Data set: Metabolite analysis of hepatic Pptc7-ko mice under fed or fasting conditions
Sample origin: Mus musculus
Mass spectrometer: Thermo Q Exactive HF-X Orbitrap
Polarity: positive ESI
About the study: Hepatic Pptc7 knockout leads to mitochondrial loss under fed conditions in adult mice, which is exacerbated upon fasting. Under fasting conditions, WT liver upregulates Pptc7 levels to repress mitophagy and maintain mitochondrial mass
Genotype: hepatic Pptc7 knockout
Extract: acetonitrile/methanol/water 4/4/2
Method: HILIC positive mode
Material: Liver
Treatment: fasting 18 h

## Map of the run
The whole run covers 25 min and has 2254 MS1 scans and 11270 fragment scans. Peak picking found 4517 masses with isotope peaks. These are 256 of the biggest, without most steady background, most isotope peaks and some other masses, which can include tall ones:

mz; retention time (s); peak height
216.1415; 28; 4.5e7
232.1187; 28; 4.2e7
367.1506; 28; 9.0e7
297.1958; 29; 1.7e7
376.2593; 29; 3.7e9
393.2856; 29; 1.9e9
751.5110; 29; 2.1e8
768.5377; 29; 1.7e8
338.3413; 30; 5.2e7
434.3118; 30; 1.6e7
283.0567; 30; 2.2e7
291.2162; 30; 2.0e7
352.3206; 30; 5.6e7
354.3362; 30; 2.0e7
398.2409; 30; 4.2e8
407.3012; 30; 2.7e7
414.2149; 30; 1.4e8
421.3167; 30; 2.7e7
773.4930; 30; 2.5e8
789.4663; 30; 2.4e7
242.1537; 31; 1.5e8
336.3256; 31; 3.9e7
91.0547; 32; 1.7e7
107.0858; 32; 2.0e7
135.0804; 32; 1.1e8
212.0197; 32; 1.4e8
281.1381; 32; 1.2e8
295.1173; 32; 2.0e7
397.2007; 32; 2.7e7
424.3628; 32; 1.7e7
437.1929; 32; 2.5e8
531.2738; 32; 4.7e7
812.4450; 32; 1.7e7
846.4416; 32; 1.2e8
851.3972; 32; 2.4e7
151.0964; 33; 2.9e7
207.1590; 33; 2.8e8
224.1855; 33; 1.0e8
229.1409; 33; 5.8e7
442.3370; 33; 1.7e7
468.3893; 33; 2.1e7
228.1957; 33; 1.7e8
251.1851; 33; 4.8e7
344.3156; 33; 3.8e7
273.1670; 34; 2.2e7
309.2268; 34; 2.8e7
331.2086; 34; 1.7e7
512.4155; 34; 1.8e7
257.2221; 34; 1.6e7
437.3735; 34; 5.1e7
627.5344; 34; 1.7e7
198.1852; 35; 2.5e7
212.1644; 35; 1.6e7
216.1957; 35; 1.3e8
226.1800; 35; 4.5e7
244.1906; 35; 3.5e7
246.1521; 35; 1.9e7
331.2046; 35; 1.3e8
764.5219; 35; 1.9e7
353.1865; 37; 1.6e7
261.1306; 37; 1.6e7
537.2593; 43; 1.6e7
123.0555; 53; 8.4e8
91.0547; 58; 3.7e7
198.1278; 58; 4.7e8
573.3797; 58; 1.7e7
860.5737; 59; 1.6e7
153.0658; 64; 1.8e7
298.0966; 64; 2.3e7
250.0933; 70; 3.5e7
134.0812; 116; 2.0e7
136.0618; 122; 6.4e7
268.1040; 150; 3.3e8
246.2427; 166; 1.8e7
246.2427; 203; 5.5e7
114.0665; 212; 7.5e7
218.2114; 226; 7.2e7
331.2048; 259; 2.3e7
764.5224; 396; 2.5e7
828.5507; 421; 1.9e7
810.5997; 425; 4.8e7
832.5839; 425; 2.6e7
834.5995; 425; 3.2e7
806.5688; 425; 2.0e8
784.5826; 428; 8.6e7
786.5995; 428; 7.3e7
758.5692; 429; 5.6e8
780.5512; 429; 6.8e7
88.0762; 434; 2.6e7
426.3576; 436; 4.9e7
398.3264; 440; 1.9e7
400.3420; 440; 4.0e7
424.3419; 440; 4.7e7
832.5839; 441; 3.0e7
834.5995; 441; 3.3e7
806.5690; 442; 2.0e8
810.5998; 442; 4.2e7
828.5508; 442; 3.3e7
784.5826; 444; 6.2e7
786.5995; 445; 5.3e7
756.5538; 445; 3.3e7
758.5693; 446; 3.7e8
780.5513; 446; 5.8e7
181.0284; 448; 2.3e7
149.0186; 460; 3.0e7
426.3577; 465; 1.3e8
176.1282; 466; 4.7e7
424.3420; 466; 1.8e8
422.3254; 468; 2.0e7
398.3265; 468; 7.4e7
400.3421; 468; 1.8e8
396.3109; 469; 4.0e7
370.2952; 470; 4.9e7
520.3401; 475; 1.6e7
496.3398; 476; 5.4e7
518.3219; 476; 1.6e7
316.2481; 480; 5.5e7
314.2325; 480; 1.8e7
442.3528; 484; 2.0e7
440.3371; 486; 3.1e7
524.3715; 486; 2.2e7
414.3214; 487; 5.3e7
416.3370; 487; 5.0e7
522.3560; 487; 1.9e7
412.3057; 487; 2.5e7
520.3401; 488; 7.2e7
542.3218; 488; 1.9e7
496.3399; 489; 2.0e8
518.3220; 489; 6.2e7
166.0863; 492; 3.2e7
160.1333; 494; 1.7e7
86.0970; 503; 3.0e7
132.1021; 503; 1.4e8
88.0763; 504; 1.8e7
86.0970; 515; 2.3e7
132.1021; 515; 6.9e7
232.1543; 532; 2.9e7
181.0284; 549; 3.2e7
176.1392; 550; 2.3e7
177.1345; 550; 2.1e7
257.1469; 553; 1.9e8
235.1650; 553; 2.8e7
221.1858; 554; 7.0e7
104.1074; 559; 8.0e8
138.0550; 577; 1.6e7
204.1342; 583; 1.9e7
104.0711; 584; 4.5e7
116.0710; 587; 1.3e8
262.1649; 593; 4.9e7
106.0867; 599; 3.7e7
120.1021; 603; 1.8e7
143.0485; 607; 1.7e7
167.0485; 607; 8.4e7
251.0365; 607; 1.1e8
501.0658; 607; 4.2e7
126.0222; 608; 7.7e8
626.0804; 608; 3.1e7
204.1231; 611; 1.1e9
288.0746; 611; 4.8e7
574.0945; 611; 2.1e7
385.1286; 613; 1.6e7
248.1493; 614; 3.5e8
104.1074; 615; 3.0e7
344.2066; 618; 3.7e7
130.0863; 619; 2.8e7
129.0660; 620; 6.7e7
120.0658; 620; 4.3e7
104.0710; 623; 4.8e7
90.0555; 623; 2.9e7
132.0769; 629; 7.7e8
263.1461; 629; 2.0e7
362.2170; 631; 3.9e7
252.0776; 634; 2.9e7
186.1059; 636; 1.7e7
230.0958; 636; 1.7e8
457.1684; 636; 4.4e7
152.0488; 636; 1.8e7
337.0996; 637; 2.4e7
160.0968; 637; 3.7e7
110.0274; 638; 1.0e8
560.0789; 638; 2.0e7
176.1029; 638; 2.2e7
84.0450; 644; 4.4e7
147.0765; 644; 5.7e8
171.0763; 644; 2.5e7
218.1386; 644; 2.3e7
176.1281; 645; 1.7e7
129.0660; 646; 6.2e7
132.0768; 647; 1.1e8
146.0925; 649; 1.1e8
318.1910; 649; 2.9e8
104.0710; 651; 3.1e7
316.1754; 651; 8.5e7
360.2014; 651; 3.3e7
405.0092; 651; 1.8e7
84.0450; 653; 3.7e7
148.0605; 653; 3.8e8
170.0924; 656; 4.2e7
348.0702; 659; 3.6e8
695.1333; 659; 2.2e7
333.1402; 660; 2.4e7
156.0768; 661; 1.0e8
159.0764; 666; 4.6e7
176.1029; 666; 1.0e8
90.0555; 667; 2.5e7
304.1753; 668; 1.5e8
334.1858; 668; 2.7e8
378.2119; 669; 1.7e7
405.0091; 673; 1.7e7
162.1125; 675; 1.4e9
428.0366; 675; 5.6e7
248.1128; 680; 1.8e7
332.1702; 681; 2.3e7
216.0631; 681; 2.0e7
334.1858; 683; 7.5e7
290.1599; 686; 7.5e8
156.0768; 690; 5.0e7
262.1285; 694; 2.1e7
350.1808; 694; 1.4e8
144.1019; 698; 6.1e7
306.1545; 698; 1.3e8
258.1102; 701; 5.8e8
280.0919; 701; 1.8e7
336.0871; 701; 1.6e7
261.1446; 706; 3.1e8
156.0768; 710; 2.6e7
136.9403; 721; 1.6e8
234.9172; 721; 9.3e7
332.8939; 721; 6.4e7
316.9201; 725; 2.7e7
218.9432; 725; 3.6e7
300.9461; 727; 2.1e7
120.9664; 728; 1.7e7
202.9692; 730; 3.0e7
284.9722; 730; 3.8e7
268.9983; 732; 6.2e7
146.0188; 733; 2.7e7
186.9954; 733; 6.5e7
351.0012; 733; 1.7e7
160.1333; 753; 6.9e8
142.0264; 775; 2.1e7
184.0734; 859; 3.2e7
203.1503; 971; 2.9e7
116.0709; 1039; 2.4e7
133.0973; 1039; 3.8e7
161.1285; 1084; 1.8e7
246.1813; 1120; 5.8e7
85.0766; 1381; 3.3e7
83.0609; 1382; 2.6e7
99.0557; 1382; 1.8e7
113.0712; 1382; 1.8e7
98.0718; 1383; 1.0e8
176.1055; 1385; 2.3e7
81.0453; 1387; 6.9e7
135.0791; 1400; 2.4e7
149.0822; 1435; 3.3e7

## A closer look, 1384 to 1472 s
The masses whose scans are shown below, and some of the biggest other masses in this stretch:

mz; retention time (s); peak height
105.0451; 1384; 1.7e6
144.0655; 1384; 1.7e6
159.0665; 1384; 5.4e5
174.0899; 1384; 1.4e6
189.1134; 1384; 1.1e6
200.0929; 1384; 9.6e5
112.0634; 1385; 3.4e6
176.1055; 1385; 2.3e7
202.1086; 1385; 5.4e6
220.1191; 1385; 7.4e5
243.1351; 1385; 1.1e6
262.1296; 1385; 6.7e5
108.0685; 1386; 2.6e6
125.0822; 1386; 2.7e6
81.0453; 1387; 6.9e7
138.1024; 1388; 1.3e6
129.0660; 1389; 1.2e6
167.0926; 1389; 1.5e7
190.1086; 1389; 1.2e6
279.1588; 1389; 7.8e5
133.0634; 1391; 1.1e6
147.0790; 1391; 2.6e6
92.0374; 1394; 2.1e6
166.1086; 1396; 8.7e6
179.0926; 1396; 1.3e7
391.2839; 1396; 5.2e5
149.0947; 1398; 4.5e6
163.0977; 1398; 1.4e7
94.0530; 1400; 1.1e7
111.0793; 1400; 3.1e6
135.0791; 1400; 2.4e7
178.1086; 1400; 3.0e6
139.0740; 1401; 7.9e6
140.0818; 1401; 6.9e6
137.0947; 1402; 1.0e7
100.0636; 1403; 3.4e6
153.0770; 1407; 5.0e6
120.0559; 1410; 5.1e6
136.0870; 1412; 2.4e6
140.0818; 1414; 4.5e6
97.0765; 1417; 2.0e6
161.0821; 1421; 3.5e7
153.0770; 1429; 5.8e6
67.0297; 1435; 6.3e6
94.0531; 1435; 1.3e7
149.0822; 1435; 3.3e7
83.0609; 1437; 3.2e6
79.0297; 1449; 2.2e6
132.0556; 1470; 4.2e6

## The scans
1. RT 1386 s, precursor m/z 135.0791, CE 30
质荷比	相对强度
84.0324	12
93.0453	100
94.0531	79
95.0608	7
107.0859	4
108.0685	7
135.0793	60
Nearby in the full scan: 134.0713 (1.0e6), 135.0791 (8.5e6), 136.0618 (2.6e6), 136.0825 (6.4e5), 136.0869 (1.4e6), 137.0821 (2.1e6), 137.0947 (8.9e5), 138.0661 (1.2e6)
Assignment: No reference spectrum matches. No formula scored well. Fragments with one fitting formula: 95.0608 C5H7N2+, 93.0453 C5H5N2+.

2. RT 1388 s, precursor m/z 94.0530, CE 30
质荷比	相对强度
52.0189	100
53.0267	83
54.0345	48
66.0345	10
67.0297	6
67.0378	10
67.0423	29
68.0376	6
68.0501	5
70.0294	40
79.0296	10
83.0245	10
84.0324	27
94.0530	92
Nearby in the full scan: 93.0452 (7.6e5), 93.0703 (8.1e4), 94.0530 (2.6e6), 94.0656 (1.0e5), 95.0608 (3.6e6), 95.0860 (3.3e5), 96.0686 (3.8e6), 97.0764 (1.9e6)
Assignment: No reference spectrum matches. No formula scored well. Precursor loses HCN to 67.0423. Fragments with one fitting formula: 79.0296 C4H3N2+, 67.0297 C3H3N2+, 66.0345 C4H4N+.

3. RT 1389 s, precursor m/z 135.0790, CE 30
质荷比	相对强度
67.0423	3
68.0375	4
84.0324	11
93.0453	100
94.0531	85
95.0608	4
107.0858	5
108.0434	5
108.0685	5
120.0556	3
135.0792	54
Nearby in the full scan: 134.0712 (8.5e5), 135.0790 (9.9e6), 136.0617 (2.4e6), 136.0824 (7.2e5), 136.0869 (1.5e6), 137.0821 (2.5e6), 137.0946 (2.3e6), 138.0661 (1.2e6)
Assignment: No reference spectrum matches. No formula scored well. Fragments with one fitting formula: 107.0858 C8H11+, 93.0453 C5H5N2+.

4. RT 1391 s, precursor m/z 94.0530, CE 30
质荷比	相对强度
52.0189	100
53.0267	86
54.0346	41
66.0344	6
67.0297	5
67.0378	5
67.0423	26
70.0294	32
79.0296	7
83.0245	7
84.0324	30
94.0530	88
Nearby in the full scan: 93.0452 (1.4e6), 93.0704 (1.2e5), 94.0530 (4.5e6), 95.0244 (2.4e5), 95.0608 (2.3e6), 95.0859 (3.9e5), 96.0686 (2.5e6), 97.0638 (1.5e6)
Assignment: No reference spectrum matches. No formula scored well. Precursor loses HCN to 67.0423. Fragments with one fitting formula: 79.0296 C4H3N2+, 67.0297 C3H3N2+, 66.0344 C4H4N+.

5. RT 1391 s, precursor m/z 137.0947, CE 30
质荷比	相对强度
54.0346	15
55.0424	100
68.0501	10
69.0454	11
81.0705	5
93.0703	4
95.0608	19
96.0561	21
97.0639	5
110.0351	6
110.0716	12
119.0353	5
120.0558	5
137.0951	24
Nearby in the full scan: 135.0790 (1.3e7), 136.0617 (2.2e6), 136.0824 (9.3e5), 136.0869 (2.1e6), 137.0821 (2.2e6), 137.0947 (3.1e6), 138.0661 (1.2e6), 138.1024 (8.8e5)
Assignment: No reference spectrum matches. No formula scored well. Fragments with one fitting formula: 110.0716 C5H8N3+, 96.0561 C4H6N3+, 95.0608 C5H7N2+, 68.0501 C4H6N+.

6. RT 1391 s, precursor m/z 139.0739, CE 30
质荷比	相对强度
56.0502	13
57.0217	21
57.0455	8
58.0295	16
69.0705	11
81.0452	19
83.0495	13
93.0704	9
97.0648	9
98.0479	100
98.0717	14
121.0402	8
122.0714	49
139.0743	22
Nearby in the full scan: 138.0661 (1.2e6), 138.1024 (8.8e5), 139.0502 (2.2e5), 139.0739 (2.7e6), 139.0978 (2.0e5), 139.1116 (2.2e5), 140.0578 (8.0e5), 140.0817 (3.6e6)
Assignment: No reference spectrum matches. No formula scored well. Fragments with one fitting formula: 122.0714 C6H8N3+, 98.0717 C4H8N3+, 97.0648 C6H9O+, 93.0704 C7H9+, 83.0495 C5H7O+, 81.0452 C4H5N2+, 69.0705 C5H9+.

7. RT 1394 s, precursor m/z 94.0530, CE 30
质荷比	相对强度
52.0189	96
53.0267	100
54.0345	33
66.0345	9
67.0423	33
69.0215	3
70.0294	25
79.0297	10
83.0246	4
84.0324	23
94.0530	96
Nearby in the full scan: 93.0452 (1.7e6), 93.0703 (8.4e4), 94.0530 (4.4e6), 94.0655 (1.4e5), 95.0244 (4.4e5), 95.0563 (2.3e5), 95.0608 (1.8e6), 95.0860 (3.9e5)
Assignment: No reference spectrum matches. No formula scored well. Precursor loses HCN to 67.0423. Fragments with one fitting formula: 79.0297 C4H3N2+, 66.0345 C4H4N+.

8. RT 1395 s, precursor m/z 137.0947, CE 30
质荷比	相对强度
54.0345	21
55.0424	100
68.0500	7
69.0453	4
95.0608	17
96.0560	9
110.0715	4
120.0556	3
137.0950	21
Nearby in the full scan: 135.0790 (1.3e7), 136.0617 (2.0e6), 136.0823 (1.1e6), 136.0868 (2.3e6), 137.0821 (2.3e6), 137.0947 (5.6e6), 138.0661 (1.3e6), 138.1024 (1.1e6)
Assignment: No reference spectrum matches. No formula scored well. Fragments with one fitting formula: 96.0560 C4H6N3+, 95.0608 C5H7N2+, 68.0500 C4H6N+.

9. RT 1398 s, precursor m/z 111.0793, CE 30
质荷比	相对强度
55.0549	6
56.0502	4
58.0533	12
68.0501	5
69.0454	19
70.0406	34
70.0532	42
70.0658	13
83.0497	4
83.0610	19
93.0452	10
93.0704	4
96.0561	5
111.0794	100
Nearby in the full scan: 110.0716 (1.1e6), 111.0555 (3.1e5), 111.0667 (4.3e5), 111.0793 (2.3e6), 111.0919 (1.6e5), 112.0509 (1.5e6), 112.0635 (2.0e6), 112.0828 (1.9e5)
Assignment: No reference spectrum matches. No formula scored well. Fragments with one fitting formula: 96.0561 C4H6N3+, 93.0704 C7H9+, 83.0610 C4H7N2+, 83.0497 C5H7O+, 70.0406 C2H4N3+, 69.0454 C3H5N2+, 68.0501 C4H6N+.

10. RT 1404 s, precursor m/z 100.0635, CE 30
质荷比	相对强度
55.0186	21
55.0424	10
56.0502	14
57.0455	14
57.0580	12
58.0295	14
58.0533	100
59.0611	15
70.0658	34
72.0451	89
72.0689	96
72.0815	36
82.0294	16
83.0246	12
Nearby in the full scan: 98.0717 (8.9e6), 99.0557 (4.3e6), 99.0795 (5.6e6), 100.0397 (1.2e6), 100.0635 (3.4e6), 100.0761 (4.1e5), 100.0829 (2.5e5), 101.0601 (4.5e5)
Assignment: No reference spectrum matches. No formula scored well. Precursor loses CO to 72.0689, C2H2O to 58.0533, HNCO to 57.0580, CH3NO to 55.0424. Fragments with one fitting formula: 72.0451 C3H6NO+, 70.0658 C4H8N+.

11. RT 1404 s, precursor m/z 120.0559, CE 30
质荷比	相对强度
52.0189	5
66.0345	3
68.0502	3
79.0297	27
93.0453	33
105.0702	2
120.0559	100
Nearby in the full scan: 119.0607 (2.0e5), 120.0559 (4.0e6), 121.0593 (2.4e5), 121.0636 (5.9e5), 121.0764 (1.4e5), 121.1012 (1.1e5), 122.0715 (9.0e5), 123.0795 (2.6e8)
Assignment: Composition C6H6N3+; not identified further. (p = 1.00).
Peaks: 52.0189: C3H2N+ (loss of C3H4N2) | 66.0345: C4H4N+ (loss of C2H2N2) | 79.0297: C4H3N2+ (loss of C2H3N) | 93.0453: C5H5N2+ (loss of HCN) | 120.0559: C6H6N3+ (precursor)

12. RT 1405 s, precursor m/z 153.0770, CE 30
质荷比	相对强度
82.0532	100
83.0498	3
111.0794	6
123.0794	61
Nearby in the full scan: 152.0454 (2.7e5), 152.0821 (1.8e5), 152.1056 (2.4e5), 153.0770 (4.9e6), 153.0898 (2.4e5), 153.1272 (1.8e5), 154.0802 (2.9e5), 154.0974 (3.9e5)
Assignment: Likely formula C6H8N4O ([M+H]+, ion C6H9N4O+). (p = 0.83).
Structure candidates for C6H8N4O [M+H]+, most likely first: 8% 2-methyl-5-(nitrosomethyl)pyrimidin-4-amine, Cc1ncc(CN=O)c(N)n1 | 4% N-(2,6-dimethylpyrimidin-4-yl)nitrous amide, Cc1cc(NN=O)nc(C)n1 | 88% none of these

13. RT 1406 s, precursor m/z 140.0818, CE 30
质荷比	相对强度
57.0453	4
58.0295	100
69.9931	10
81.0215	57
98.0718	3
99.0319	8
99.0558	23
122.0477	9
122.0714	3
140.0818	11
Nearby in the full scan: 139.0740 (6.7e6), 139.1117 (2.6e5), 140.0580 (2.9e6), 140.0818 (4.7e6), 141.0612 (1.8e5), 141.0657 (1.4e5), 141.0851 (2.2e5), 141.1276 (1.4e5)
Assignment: Composition C6H10N3O+; not identified further. (p = 0.99).
Structure candidates for C6H9N3O [M+H]+, most likely first: 11% 2-methoxy-4,6-dimethyl-1,3,5-triazine, COc1nc(C)nc(C)n1 | 89% none of these
Peaks: 58.0295: C2H4NO+ (loss of C4H6N2) | 81.0215: C4H3NO+• | 99.0558: C4H7N2O+ (loss of C2H3N) | 140.0818: C6H10N3O+ (precursor)

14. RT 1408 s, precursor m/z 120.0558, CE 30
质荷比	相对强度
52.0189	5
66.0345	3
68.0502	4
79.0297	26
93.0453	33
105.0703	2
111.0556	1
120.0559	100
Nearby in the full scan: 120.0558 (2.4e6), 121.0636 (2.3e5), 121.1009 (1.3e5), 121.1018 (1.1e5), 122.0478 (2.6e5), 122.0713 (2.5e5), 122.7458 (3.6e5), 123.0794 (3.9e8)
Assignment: Composition C6H6N3+; not identified further. (p = 1.00).
Peaks: 52.0189: C3H2N+ (loss of C3H4N2) | 66.0345: C4H4N+ (loss of C2H2N2) | 79.0297: C4H3N2+ (loss of C2H3N) | 93.0453: C5H5N2+ (loss of HCN) | 120.0559: C6H6N3+ (precursor)

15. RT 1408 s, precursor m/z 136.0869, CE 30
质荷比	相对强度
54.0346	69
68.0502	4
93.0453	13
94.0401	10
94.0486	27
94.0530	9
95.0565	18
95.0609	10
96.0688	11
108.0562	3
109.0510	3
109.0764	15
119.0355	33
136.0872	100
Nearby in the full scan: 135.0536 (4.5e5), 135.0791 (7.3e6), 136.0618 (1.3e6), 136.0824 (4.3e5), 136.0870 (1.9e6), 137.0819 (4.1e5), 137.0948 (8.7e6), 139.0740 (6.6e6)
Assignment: Composition C7H10N3+; not identified further. (p = 1.00).
Peaks: 54.0346: C3H4N+ (loss of C4H6N2) | 68.0502: C4H6N+ (loss of C3H4N2) | 93.0453: C5H5N2+ (loss of C2H5N) | 94.0401: C4H4N3+ (loss of C3H6) | 94.0530: C5H6N2+• | 95.0609: C5H7N2+ (loss of C2H3N) | 108.0562: C5H6N3+ (loss of C2H4) | 109.0764: C6H9N2+ (loss of HCN) | 136.0872: C7H10N3+ (precursor)

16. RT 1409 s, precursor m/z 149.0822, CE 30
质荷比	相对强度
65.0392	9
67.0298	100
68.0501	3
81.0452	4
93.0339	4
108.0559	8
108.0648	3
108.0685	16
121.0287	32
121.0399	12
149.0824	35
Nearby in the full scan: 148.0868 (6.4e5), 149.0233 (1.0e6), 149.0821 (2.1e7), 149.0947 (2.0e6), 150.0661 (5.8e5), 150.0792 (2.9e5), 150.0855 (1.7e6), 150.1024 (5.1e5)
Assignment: Composition C7H9N4+; not identified further. (p = 0.98).
Structure candidates for C7H8N4 [M+H]+, most likely first: 40% (2,6-dimethylpyrimidin-4-yl)cyanamide, Cc1cc(NC#N)nc(C)n1 | 8% 5,7-dimethyl-[1,2,4]triazolo[1,5-a]pyrimidine, Cc1cc(C)n2ncnc2n1 | 6% (4,6-Dimethylpyrimidin-2-yl)cyanamide, Cc1cc(C)nc(NC#N)n1 | 46% none of these
Peaks: 65.0392: C5H5+ (loss of C2H4N4) | 67.0298: C3H3N2+ (loss of C4H6N2) | 108.0559: C5H6N3+ (loss of C2H3N) | 108.0685: C6H8N2+• | 149.0824: C7H9N4+ (precursor)

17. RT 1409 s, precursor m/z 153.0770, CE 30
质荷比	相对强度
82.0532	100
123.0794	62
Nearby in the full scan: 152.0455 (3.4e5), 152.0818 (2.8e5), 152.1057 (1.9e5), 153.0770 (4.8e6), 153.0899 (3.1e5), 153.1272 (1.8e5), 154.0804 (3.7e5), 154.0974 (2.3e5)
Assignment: Likely formula C6H8N4O ([M+H]+, ion C6H9N4O+). (p = 0.83).
Structure candidates for C6H8N4O [M+H]+, most likely first: 8% 2-methyl-5-(nitrosomethyl)pyrimidin-4-amine, Cc1ncc(CN=O)c(N)n1 | 4% N-(2,6-dimethylpyrimidin-4-yl)nitrous amide, Cc1cc(NN=O)nc(C)n1 | 88% none of these

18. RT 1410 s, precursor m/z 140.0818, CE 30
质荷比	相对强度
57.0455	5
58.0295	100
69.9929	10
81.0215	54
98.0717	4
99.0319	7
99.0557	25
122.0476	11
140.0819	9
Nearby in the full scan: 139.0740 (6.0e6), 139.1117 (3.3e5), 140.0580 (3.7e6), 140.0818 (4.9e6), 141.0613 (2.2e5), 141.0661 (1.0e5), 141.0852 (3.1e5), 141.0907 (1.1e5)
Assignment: Composition C6H10N3O+; not identified further. (p = 0.99).
Structure candidates for C6H9N3O [M+H]+, most likely first: 11% 2-methoxy-4,6-dimethyl-1,3,5-triazine, COc1nc(C)nc(C)n1 | 89% none of these
Peaks: 57.0455: C2H5N2+ (loss of C4H5NO) | 58.0295: C2H4NO+ (loss of C4H6N2) | 81.0215: C4H3NO+• | 98.0717: C4H8N3+ (loss of C2H2O) | 99.0557: C4H7N2O+ (loss of C2H3N) | 122.0476: C6H6N2O+• | 140.0819: C6H10N3O+ (precursor)

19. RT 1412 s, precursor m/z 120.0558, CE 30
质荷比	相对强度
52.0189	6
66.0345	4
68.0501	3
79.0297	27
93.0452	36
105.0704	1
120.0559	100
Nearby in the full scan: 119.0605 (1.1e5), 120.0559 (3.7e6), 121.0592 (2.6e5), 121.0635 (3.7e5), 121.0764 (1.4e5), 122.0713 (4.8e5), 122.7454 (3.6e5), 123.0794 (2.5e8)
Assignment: Composition C6H6N3+; not identified further. (p = 1.00).
Peaks: 52.0189: C3H2N+ (loss of C3H4N2) | 66.0345: C4H4N+ (loss of C2H2N2) | 79.0297: C4H3N2+ (loss of C2H3N) | 93.0452: C5H5N2+ (loss of HCN) | 120.0559: C6H6N3+ (precursor)

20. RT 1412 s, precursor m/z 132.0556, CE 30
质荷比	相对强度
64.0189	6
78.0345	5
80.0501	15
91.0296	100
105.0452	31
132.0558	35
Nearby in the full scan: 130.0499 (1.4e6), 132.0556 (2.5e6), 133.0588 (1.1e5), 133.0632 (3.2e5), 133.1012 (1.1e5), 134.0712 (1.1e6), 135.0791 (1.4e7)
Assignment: Composition C7H6N3+; not identified further. (p = 1.00).
Peaks: 64.0189: C4H2N+ (loss of C3H4N2) | 78.0345: C5H4N+ (loss of C2H2N2) | 91.0296: C5H3N2+ (loss of C2H3N) | 105.0452: C6H5N2+ (loss of HCN) | 132.0558: C7H6N3+ (precursor)

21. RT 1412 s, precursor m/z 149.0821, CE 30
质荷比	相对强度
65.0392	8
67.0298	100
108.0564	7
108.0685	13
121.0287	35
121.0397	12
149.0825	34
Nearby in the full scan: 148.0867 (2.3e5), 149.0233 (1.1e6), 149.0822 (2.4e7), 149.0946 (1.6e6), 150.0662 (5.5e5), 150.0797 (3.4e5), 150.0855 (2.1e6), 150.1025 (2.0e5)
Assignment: Composition C7H9N4+; not identified further. (p = 0.98).
Structure candidates for C7H8N4 [M+H]+, most likely first: 40% (2,6-dimethylpyrimidin-4-yl)cyanamide, Cc1cc(NC#N)nc(C)n1 | 8% 5,7-dimethyl-[1,2,4]triazolo[1,5-a]pyrimidine, Cc1cc(C)n2ncnc2n1 | 6% (4,6-Dimethylpyrimidin-2-yl)cyanamide, Cc1cc(C)nc(NC#N)n1 | 46% none of these
Peaks: 65.0392: C5H5+ (loss of C2H4N4) | 67.0298: C3H3N2+ (loss of C4H6N2) | 108.0564: C5H6N3+ (loss of C2H3N) | 108.0685: C6H8N2+• | 149.0825: C7H9N4+ (precursor)

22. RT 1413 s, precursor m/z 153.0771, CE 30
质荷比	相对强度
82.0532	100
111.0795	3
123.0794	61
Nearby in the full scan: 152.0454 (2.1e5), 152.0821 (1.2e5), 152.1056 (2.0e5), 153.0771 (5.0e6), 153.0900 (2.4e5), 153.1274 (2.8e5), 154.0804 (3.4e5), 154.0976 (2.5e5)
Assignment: Likely formula C6H8N4O ([M+H]+, ion C6H9N4O+). (p = 0.83).
Structure candidates for C6H8N4O [M+H]+, most likely first: 8% 2-methyl-5-(nitrosomethyl)pyrimidin-4-amine, Cc1ncc(CN=O)c(N)n1 | 4% N-(2,6-dimethylpyrimidin-4-yl)nitrous amide, Cc1cc(NN=O)nc(C)n1 | 88% none of these

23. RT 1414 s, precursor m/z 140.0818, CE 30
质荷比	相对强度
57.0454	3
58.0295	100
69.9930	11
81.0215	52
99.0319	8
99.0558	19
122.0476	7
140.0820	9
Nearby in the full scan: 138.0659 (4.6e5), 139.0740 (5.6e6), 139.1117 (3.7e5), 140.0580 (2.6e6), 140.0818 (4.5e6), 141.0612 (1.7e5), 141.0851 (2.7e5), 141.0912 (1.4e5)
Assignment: Composition C6H10N3O+; not identified further. (p = 0.99).
Structure candidates for C6H9N3O [M+H]+, most likely first: 11% 2-methoxy-4,6-dimethyl-1,3,5-triazine, COc1nc(C)nc(C)n1 | 89% none of these
Peaks: 58.0295: C2H4NO+ (loss of C4H6N2) | 81.0215: C4H3NO+• | 99.0558: C4H7N2O+ (loss of C2H3N) | 140.0820: C6H10N3O+ (precursor)

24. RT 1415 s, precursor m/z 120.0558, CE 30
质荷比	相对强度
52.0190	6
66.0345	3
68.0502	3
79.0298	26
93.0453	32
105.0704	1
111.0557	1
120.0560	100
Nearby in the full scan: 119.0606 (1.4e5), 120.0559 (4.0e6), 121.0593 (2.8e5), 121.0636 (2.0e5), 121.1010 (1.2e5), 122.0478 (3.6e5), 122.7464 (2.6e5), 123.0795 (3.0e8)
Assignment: Composition C6H6N3+; not identified further. (p = 1.00).
Peaks: 52.0190: C3H2N+ (loss of C3H4N2) | 66.0345: C4H4N+ (loss of C2H2N2) | 79.0298: C4H3N2+ (loss of C2H3N) | 93.0453: C5H5N2+ (loss of HCN) | 120.0560: C6H6N3+ (precursor)

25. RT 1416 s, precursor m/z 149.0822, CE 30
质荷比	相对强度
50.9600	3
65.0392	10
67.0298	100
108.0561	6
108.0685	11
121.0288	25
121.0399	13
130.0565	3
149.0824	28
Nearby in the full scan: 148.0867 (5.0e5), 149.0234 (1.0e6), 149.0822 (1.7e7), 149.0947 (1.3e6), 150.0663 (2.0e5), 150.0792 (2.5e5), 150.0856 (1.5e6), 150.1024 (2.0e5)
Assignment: Composition C7H9N4+; not identified further. (p = 0.98).
Structure candidates for C7H8N4 [M+H]+, most likely first: 40% (2,6-dimethylpyrimidin-4-yl)cyanamide, Cc1cc(NC#N)nc(C)n1 | 8% 5,7-dimethyl-[1,2,4]triazolo[1,5-a]pyrimidine, Cc1cc(C)n2ncnc2n1 | 6% (4,6-Dimethylpyrimidin-2-yl)cyanamide, Cc1cc(C)nc(NC#N)n1 | 46% none of these
Peaks: 65.0392: C5H5+ (loss of C2H4N4) | 67.0298: C3H3N2+ (loss of C4H6N2) | 108.0561: C5H6N3+ (loss of C2H3N) | 108.0685: C6H8N2+• | 149.0824: C7H9N4+ (precursor)

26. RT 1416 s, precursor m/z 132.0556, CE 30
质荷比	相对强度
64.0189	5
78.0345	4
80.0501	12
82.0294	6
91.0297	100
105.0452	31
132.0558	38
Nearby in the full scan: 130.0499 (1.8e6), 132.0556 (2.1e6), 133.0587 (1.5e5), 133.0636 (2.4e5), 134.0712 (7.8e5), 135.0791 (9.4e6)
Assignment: Composition C7H6N3+; not identified further. (p = 1.00).
Peaks: 64.0189: C4H2N+ (loss of C3H4N2) | 91.0297: C5H3N2+ (loss of C2H3N) | 105.0452: C6H5N2+ (loss of HCN) | 132.0558: C7H6N3+ (precursor)

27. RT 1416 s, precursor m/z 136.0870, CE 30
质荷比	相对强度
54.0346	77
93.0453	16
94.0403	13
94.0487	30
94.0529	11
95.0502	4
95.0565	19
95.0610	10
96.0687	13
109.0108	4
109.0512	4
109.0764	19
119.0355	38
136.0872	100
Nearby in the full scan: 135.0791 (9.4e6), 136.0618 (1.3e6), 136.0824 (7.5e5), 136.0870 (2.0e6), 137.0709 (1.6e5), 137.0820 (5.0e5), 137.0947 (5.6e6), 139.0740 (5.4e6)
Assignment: Composition C7H10N3+; not identified further. (p = 1.00).
Peaks: 54.0346: C3H4N+ (loss of C4H6N2) | 93.0453: C5H5N2+ (loss of C2H5N) | 94.0403: C4H4N3+ (loss of C3H6) | 94.0529: C5H6N2+• | 95.0610: C5H7N2+ (loss of C2H3N) | 109.0764: C6H9N2+ (loss of HCN) | 136.0872: C7H10N3+ (precursor)

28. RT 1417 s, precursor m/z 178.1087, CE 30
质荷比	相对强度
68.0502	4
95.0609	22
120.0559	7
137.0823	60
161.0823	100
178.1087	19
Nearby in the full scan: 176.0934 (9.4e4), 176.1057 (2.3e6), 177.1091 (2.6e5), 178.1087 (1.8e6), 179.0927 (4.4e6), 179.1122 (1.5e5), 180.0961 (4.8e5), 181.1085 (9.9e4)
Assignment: Composition C8H12N5+; not identified further. (p = 1.00).
Peaks: 68.0502: C4H6N+ | 95.0609: C5H7N2+ (loss of C3H5N3) | 120.0559: C6H6N3+ (loss of C2H6N2) | 137.0823: C6H9N4+ (loss of C2H3N) | 161.0823: C8H9N4+ (loss of NH3) | 178.1087: C8H12N5+ (precursor)

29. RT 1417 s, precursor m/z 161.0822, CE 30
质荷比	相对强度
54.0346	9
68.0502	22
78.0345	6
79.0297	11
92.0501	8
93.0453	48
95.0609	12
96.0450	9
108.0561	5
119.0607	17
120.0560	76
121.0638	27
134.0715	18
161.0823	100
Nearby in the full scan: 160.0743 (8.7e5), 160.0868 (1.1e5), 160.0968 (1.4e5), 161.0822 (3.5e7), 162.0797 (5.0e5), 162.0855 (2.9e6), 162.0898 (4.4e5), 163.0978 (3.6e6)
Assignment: Composition C8H9N4+; not identified further. (p = 1.00).
Peaks: 54.0346: C3H4N+ | 68.0502: C4H6N+ (loss of C4H3N3) | 78.0345: C5H4N+ (loss of C3H5N3) | 79.0297: C4H3N2+ (loss of C4H6N2) | 92.0501: C6H6N+ (loss of C2H3N3) | 93.0453: C5H5N2+ (loss of C3H4N2) | 95.0609: C5H7N2+ (loss of C3H2N2) | 108.0561: C5H6N3+ (loss of C3H3N) | 119.0607: C7H7N2+ (loss of CH2N2) | 120.0560: C6H6N3+ (loss of C2H3N) | 121.0638: C6H7N3+• | 134.0715: C7H8N3+ (loss of HCN) | 161.0823: C8H9N4+ (precursor)

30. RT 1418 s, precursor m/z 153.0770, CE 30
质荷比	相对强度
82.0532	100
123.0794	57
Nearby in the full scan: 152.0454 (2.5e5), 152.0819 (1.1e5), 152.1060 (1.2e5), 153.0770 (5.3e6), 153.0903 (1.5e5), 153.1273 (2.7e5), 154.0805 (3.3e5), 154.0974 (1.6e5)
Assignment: Likely formula C6H8N4O ([M+H]+, ion C6H9N4O+). (p = 0.83).
Structure candidates for C6H8N4O [M+H]+, most likely first: 8% 2-methyl-5-(nitrosomethyl)pyrimidin-4-amine, Cc1ncc(CN=O)c(N)n1 | 4% N-(2,6-dimethylpyrimidin-4-yl)nitrous amide, Cc1cc(NN=O)nc(C)n1 | 88% none of these

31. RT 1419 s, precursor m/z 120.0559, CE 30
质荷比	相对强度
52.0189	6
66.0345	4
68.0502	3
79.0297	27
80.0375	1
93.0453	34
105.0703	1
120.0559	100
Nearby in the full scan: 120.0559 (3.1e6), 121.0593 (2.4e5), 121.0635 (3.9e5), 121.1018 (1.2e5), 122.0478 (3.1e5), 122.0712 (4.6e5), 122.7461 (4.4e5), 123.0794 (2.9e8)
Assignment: Composition C6H6N3+; not identified further. (p = 1.00).
Peaks: 52.0189: C3H2N+ (loss of C3H4N2) | 66.0345: C4H4N+ (loss of C2H2N2) | 79.0297: C4H3N2+ (loss of C2H3N) | 93.0453: C5H5N2+ (loss of HCN) | 120.0559: C6H6N3+ (precursor)

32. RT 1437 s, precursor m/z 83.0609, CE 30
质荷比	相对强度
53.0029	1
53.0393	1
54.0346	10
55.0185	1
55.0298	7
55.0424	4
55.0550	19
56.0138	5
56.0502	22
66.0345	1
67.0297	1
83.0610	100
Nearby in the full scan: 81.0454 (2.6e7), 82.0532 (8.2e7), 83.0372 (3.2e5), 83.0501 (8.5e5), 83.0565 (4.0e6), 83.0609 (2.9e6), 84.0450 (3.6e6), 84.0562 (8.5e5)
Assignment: Ion formula probably C4H7N2+. (p = 0.80) The spectrum may be mixed.
Structure candidates for C4H6N2 [M+H]+, most likely first: 31% Fomepizole, Cc1cn[nH]c1 | 7% propanimidoyl cyanide, CCC(=N)C#N | 6% 4-methylimidazole, Cc1cnc[nH]1 | 5% 2-Methylimidazole, Cc1ncc[nH]1 | 51% none of these
Peaks: 54.0346: C3H4N+ (loss of CH3N) | 55.0298: C2H3N2+ (loss of C2H4) | 56.0502: C3H6N+ (loss of HCN) | 66.0345: C4H4N+ (loss of NH3) | 83.0610: C4H7N2+ (precursor)

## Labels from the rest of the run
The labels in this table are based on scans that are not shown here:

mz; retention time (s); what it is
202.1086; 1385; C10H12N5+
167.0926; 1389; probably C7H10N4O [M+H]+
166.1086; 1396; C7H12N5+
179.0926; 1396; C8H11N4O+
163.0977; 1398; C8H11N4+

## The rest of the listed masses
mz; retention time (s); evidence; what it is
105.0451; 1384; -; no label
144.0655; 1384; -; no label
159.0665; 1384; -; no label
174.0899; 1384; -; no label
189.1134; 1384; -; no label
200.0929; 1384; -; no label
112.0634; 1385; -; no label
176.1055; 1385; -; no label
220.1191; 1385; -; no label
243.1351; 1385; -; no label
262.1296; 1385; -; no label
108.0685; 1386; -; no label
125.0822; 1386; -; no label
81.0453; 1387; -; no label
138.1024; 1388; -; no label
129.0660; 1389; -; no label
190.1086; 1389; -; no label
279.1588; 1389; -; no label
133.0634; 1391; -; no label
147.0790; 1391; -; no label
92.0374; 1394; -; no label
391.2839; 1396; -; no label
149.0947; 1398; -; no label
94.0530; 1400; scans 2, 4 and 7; no label
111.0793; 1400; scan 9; no label
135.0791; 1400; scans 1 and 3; no label
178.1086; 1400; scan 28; C8H12N5+
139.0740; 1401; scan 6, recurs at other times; no label (perhaps background, or a peak's tail)
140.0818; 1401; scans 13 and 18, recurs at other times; C6H10N3O+ (perhaps background, or a peak's tail)
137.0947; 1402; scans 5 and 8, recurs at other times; no label (perhaps background, or a peak's tail)
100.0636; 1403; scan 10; no label
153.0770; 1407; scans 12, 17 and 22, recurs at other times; probably C6H8N4O [M+H]+ (perhaps background, or a peak's tail)
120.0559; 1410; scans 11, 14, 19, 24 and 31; C6H6N3+
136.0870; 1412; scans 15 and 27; C7H10N3+
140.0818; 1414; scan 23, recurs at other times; C6H10N3O+ (perhaps background, or a peak's tail)
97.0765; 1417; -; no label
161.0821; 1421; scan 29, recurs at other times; C8H9N4+ (perhaps background, or a peak's tail)
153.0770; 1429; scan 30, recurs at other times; probably C6H8N4O [M+H]+ (perhaps background, or a peak's tail)
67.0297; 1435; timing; probably an in-source fragment of the molecule that gives 149.0822 (C7H9N4+)
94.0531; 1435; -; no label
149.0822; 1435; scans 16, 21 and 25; C7H9N4+
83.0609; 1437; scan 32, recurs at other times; tentatively C4H7N2+ (the spectrum may be mixed) (perhaps background, or a peak's tail)
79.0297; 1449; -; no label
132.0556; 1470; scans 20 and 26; C7H6N3+